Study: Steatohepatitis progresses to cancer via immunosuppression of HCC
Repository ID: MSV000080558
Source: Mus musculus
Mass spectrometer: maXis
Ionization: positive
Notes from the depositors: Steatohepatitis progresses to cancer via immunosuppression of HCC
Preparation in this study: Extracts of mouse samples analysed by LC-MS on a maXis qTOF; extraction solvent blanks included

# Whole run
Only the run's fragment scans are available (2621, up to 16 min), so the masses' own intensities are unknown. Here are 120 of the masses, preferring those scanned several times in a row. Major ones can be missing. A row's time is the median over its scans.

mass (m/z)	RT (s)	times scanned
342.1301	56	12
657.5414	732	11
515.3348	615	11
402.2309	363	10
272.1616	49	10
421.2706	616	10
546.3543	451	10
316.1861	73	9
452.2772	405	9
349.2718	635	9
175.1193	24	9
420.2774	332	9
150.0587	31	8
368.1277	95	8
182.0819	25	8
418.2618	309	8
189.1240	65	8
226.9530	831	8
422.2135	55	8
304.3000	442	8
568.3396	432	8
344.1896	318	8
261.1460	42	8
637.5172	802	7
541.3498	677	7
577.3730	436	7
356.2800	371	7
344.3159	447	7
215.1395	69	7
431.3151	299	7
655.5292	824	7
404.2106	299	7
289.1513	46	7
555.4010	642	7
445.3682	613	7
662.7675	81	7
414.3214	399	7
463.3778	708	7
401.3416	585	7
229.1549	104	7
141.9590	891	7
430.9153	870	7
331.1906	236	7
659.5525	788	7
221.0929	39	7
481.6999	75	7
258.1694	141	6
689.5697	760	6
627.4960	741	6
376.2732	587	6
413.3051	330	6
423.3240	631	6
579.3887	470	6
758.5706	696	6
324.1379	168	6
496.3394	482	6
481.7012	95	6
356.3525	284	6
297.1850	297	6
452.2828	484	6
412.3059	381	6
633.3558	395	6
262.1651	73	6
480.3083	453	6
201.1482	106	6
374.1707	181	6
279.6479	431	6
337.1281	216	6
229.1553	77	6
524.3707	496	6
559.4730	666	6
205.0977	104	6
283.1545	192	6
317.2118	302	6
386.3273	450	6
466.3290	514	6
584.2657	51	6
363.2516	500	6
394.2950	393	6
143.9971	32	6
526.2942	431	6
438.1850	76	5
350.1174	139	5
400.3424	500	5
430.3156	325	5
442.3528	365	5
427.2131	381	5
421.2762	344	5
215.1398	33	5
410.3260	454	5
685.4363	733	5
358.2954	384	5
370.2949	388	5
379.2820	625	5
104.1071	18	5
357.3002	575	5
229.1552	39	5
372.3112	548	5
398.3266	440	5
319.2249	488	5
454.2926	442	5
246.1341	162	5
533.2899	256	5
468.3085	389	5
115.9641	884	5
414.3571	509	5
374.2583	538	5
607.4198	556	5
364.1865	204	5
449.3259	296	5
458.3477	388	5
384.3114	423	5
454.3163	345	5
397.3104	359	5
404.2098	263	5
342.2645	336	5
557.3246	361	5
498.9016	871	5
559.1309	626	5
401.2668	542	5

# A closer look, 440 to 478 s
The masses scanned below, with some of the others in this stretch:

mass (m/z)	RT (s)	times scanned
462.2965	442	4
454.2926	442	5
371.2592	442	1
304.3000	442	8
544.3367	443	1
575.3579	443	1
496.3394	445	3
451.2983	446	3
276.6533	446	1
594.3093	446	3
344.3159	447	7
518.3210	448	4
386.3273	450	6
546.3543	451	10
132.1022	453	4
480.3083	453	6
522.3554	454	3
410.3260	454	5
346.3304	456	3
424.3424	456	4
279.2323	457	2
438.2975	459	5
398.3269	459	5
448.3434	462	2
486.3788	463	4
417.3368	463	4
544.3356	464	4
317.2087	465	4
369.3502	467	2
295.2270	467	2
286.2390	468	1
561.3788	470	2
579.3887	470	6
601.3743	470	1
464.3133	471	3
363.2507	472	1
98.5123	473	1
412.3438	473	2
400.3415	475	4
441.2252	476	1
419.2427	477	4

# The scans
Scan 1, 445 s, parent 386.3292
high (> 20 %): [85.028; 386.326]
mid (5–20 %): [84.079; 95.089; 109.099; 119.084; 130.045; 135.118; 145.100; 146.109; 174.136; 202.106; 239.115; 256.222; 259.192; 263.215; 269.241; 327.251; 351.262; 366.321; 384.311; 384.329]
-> Ion formula C22H44NO4+; adduct and structure open. This scan alone may not settle the call.

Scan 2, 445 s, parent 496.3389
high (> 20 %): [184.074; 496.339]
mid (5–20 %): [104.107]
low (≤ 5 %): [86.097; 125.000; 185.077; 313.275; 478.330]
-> [M+H]+ of LPC 16:0, C24H50NO7P (rule-based lipid annotation).
Peaks: 496.339: C24H51NO7P+ precursor | 478.330: C24H49NO6P+ loss of H2O | 125.000: C2H6O4P+ | 104.107: C5H14NO+

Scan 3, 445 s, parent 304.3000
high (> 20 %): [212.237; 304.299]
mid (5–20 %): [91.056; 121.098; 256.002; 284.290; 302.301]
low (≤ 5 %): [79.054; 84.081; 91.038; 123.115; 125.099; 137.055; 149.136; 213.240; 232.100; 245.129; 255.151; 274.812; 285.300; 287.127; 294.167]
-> Ion formula C21H38N+; adduct and structure open.

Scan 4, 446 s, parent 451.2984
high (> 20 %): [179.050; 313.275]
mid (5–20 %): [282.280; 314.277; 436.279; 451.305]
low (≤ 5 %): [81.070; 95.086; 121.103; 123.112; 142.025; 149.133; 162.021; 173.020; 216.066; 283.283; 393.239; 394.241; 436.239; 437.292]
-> Ion formula probably C25H43N2O3S+. This scan alone may not settle the call. Confidence 0.77.
Chance of each structure for C25H42N2O3S [M+H]+: S-[(2E,6E,10E)-geranylgeranyl]-cysteinylglycine, CC(C)=CCCC(C)=CCCC(C)=CCCC(C)=CCSCC(N)C(=O)NCC(=O)O: 27% | other: 73%
Peaks: 313.275: C19H37O3+ loss of C6H6N2S | 282.280: C18H36NO+ loss of C7H7NO2S

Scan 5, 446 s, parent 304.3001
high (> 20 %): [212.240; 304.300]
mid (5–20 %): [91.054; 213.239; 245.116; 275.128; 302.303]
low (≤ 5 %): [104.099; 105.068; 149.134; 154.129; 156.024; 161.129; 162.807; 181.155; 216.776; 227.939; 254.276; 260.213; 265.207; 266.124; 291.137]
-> Ion formula probably C21H38N+.

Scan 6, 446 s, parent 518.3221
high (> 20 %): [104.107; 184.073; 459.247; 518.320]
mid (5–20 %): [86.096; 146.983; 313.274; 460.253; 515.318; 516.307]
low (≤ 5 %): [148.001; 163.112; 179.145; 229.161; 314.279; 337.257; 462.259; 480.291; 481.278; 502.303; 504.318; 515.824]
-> Elutes with scan 2, and the two masses fit one molecule, C24H50NO7P, as [M+H]+ there and [M+Na]+ here. Likely the lipid LPC 16:0 (C24H50NO7P, [M+Na]+). Confidence 0.86.
Peaks: 518.320: C24H50NNaO7P+ precursor | 459.247: C21H41NaO7P+ loss of C3H9N | 313.274: C19H37O3+ | 229.161: C16H21O+ | 179.145: C12H19O+ | 163.112: C11H15O+ | 104.107: C5H14NO+ | 86.096: C5H12N+

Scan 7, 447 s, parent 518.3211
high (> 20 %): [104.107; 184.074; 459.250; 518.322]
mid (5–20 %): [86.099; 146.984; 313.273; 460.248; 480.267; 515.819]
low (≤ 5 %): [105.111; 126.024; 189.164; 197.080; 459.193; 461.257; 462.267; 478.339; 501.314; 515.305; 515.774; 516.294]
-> Comes out with scan 2, and the two masses fit one molecule, C24H50NO7P, as [M+H]+ there and [M+Na]+ here. Likely the lipid LPC 16:0 (C24H50NO7P, [M+Na]+). Confidence 0.87.
Peaks: 518.322: C24H50NNaO7P+ precursor | 459.250: C21H41NaO7P+ loss of C3H9N | 313.273: C19H37O3+ | 189.164: C14H21+ | 146.984: C4H4O4P+ | 104.107: C5H14NO+

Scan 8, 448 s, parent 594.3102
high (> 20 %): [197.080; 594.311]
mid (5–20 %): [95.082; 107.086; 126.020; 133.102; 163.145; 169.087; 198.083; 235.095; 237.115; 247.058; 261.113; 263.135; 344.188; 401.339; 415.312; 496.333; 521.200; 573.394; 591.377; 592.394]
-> Fragments with one fitting formula: 107.086 C8H11+.

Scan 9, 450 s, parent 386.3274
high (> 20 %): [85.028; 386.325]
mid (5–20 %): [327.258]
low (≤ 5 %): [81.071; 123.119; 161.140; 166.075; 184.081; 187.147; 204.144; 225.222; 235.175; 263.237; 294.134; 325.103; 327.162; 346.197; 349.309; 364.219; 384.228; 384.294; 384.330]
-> Ion formula probably C22H44NO4+. Confidence 0.60.
Peaks: 386.325: C22H44NO4+ precursor | 225.222: C15H29O+ loss of C7H15NO3 | 187.147: C14H19+ | 85.028: C4H5O2+ | 81.071: C6H9+

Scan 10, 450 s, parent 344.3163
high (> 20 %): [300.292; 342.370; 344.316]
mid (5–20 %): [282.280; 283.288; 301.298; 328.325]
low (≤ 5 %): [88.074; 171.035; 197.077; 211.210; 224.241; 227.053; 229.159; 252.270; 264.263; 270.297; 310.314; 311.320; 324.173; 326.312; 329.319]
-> Ion formula probably C20H42NO3+. Confidence 0.81.
Peaks: 344.316: C20H42NO3+ precursor | 300.292: C18H38NO2+ loss of C2H4O | 282.280: C18H36NO+ loss of C2H6O2 | 252.270: C17H34N+ loss of C3H8O3 | 88.074: C4H10NO+

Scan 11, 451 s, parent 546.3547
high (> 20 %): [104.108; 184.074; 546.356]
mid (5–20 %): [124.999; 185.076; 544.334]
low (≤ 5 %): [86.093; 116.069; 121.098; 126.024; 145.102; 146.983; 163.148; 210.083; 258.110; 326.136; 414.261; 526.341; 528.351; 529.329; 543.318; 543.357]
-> A weak lead: LPC 20:3, C28H52NO7P, [M+H]+. Confidence 0.69.
Peaks: 546.356: C28H53NO7P+ precursor | 146.983: C4H4O4P+ | 124.999: C2H6O4P+ | 116.069: C5H10NO2+ | 104.108: C5H14NO+

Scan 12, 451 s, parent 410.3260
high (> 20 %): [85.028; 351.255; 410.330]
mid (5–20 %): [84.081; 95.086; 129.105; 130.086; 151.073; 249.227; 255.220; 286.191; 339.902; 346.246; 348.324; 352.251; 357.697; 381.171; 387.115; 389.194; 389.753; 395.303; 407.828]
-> Ion formula probably C24H44NO4+. Confidence 0.70.
Peaks: 410.330: C24H44NO4+ precursor | 352.251: C20H34NO4+ loss of C4H10 | 351.255: C21H35O4+ loss of C3H9N | 348.324: C23H42NO+ loss of CH2O3 | 130.086: C6H12NO2+ | 95.086: C7H11+ | 85.028: C4H5O2+ | 84.081: C5H10N+

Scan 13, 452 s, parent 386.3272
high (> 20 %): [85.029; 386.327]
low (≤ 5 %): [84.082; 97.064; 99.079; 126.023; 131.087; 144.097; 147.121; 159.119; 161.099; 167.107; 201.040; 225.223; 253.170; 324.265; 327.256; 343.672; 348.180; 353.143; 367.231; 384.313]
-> Ion formula probably C22H44NO4+. Confidence 0.58. Likely class: Fatty Acyls.
Peaks: 386.327: C22H44NO4+ precursor | 327.256: C19H35O4+ loss of C3H9N | 225.223: C15H29O+ loss of C7H15NO3 | 167.107: C10H15O2+ | 99.079: C6H11O+ | 97.064: C6H9O+ | 85.029: C4H5O2+ | 84.082: C5H10N+

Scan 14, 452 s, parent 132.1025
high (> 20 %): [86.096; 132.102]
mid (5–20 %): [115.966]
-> Likely formula C6H13NO2 ([M+H]+, ion C6H14NO2+). This scan alone may not settle the call. Confidence 0.82.
Chance of each structure for C6H13NO2 [M+H]+: Isoleucine, CCC(C)C(N)C(=O)O: 23% | Leucine, CC(C)CC(N)C(=O)O: 5% | other: 72%
Peaks: 132.102: C6H14NO2+ precursor | 86.096: C5H12N+ loss of CH2O2

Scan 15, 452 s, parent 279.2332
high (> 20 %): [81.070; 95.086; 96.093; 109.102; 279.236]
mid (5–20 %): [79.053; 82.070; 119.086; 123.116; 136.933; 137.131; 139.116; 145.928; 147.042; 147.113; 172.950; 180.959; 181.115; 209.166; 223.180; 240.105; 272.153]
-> Fragments with one fitting formula: 109.102 C8H13+, 95.086 C7H11+. Formula candidates: C18H31O2+ 0.32.

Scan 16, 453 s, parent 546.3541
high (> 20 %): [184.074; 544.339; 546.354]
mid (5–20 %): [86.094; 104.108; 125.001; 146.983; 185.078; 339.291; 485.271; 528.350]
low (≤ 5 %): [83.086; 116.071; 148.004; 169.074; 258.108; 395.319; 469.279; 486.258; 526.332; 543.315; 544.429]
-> A weak lead: LPC 20:3, C28H52NO7P, [M+H]+. Confidence 0.68.
Peaks: 546.354: C28H53NO7P+ precursor | 339.291: C21H39O3+ | 146.983: C4H4O4P+ | 125.001: C2H6O4P+ | 116.071: C5H10NO2+ | 104.108: C5H14NO+ | 83.086: C6H11+

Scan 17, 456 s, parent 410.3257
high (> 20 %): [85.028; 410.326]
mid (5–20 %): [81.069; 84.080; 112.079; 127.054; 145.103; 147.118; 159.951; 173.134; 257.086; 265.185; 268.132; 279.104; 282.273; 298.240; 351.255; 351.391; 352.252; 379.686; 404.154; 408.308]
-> Ion formula probably C24H44NO4+.

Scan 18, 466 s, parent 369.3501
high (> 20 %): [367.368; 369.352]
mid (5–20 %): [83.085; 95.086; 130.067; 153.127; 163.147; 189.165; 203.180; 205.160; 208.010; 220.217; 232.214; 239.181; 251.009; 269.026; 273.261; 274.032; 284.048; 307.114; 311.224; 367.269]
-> Ion formula probably C27H45+. This scan alone may not settle the call. Some main peaks are unassigned, so the spectrum may be mixed.

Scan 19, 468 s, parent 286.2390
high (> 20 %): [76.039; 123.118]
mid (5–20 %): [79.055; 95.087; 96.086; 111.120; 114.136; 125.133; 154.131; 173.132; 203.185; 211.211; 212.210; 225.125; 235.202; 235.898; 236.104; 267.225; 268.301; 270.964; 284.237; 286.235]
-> Tentatively Gly-C14:0, CCCCCCCCCCCCCC(=O)NCC(=O)O or a related isomer (C16H31NO3, [M+H]+). Confidence 0.57. Likely class: Carboxylic acids and derivatives.
Peaks: 286.235: C16H32NO3+ precursor | 173.132: C13H17+ | 125.133: C9H17+ loss of C7H15NO3 | 123.118: C9H15+ loss of C7H17NO3 | 95.087: C7H11+ loss of C9H21NO3 | 79.055: C6H7+ | 76.039: C2H6NO2+

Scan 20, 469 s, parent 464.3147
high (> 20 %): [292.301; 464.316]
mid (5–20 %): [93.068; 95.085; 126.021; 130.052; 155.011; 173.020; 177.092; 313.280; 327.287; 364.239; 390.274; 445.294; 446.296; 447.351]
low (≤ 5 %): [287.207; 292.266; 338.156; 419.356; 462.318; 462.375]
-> A weak lead: LPE O-18:2, C23H46NO6P, [M+H]+. This scan alone may not settle the call. Confidence 0.54.
Peaks: 464.316: C23H47NO6P+ precursor | 390.274: C20H41NO4P+ loss of C3H6O2 | 327.287: C20H39O3+ loss of C3H8NO3P | 292.301: C20H38N+ loss of C3H9O6P | 177.092: C11H13O2+ | 173.020: C3H10O6P+ | 95.085: C7H11+ | 93.068: C7H9+

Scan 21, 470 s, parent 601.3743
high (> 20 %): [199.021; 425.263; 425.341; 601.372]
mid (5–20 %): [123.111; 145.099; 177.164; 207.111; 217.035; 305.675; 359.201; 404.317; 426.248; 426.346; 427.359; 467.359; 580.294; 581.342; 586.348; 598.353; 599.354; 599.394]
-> Ion formula probably C33H54NaO8+. This scan alone may not settle the call. Confidence 0.78.
Peaks: 601.372: C33H54NaO8+ precursor | 425.263: C25H38NaO4+ loss of C8H16O4 | 359.201: C16H32NaO7+ | 217.035: C8H9O7+ | 199.021: C6H8NaO6+ | 177.164: C13H21+

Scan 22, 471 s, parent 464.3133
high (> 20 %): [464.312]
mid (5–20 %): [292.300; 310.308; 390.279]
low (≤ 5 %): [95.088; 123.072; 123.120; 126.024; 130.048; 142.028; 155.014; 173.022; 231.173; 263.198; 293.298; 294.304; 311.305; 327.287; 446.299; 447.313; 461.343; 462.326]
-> A weak lead: LPE O-18:2, C23H46NO6P, [M+H]+. Confidence 0.58.
Peaks: 464.312: C23H47NO6P+ precursor | 446.299: C23H45NO5P+ loss of H2O | 390.279: C20H41NO4P+ loss of C3H6O2 | 327.287: C20H39O3+ loss of C3H8NO3P | 310.308: C20H40NO+ loss of C3H7O5P | 292.300: C20H38N+ loss of C3H9O6P | 231.173: C16H23O+ | 130.048: C5H8NO3+

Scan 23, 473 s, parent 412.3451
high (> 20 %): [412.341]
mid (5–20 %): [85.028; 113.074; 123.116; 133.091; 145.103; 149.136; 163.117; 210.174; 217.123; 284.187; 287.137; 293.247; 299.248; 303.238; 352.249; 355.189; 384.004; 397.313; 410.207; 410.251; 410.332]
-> Ion formula probably C24H46NO4+. This scan alone may not settle the call.

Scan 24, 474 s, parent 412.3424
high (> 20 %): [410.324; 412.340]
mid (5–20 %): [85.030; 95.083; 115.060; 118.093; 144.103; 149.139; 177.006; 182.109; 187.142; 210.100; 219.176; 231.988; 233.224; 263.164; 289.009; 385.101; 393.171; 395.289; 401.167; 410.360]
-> Ion formula probably C24H46NO4+. This scan alone may not settle the call.

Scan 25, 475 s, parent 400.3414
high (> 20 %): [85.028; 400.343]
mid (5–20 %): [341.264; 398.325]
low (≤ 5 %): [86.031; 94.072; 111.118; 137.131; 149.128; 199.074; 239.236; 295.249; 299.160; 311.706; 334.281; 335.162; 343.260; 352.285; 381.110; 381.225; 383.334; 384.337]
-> Ion formula C23H46NO4+; adduct and structure open.

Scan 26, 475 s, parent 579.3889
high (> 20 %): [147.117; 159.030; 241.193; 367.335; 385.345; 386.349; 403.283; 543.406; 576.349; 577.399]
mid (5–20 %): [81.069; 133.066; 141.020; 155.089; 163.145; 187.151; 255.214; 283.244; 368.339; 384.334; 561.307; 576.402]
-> Ion formula probably C33H55O8+. Confidence 0.86. Likely class: Steroids and steroid derivatives.
Peaks: 403.283: C25H39O4+ loss of C8H16O4 | 385.345: C27H45O+ loss of C6H10O7 | 367.335: C27H43+ | 283.244: C21H31+ | 241.193: C18H25+ | 159.030: C6H7O5+ | 147.117: C11H15+ | 133.066: C9H9O+ | 81.069: C6H9+

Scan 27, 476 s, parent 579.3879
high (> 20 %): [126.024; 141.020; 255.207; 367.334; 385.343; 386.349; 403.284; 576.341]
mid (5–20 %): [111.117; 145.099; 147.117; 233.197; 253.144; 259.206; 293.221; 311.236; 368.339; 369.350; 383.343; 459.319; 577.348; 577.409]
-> Ion formula probably C33H55O8+.

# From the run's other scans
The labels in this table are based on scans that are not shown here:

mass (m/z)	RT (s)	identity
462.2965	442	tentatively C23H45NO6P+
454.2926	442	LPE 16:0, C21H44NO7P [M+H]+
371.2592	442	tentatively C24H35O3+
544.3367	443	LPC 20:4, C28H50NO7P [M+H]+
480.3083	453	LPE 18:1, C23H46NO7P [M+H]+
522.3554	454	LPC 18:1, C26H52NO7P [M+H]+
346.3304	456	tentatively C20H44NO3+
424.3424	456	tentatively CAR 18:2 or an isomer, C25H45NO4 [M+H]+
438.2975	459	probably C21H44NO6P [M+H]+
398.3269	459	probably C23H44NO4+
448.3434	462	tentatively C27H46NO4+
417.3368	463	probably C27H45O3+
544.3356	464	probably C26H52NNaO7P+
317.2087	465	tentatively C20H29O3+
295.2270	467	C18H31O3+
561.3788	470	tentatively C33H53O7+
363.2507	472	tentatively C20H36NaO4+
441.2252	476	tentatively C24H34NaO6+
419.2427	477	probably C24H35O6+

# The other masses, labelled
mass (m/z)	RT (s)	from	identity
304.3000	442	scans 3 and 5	probably C21H38N+
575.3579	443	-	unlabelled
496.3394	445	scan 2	LPC 16:0, C24H50NO7P [M+H]+
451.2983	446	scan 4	tentatively C25H43N2O3S+
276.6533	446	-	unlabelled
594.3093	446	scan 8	unlabelled
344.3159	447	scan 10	tentatively C20H42NO3+
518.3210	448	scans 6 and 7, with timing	probably [M+Na]+ of the molecule that gives 496.3394 (LPC 16:0)
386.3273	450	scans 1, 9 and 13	probably C22H44NO4+
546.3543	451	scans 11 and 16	tentatively LPC 20:3, C28H52NO7P [M+H]+
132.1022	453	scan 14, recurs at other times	probably C6H13NO2 [M+H]+ (perhaps background, or a peak's tail)
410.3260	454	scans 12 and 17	tentatively C24H44NO4+
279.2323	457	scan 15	unlabelled
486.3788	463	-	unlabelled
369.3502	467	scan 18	tentatively C27H45+ (the spectrum may be mixed)
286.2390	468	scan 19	tentatively Gly-C14:0 or an isomer, C16H31NO3 [M+H]+
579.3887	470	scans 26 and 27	tentatively C33H55O8+
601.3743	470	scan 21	tentatively C33H54NaO8+
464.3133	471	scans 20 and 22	tentatively LPE O-18:2, C23H46NO6P [M+H]+
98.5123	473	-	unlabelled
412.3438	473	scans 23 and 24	tentatively C24H46NO4+
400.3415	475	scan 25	probably C23H46NO4+

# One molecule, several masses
- At 445 s, 2 masses probably come from one molecule, LPC 16:0 (C24H50NO7P): 496.3394 [M+H]+ and 518.3210 [M+Na]+.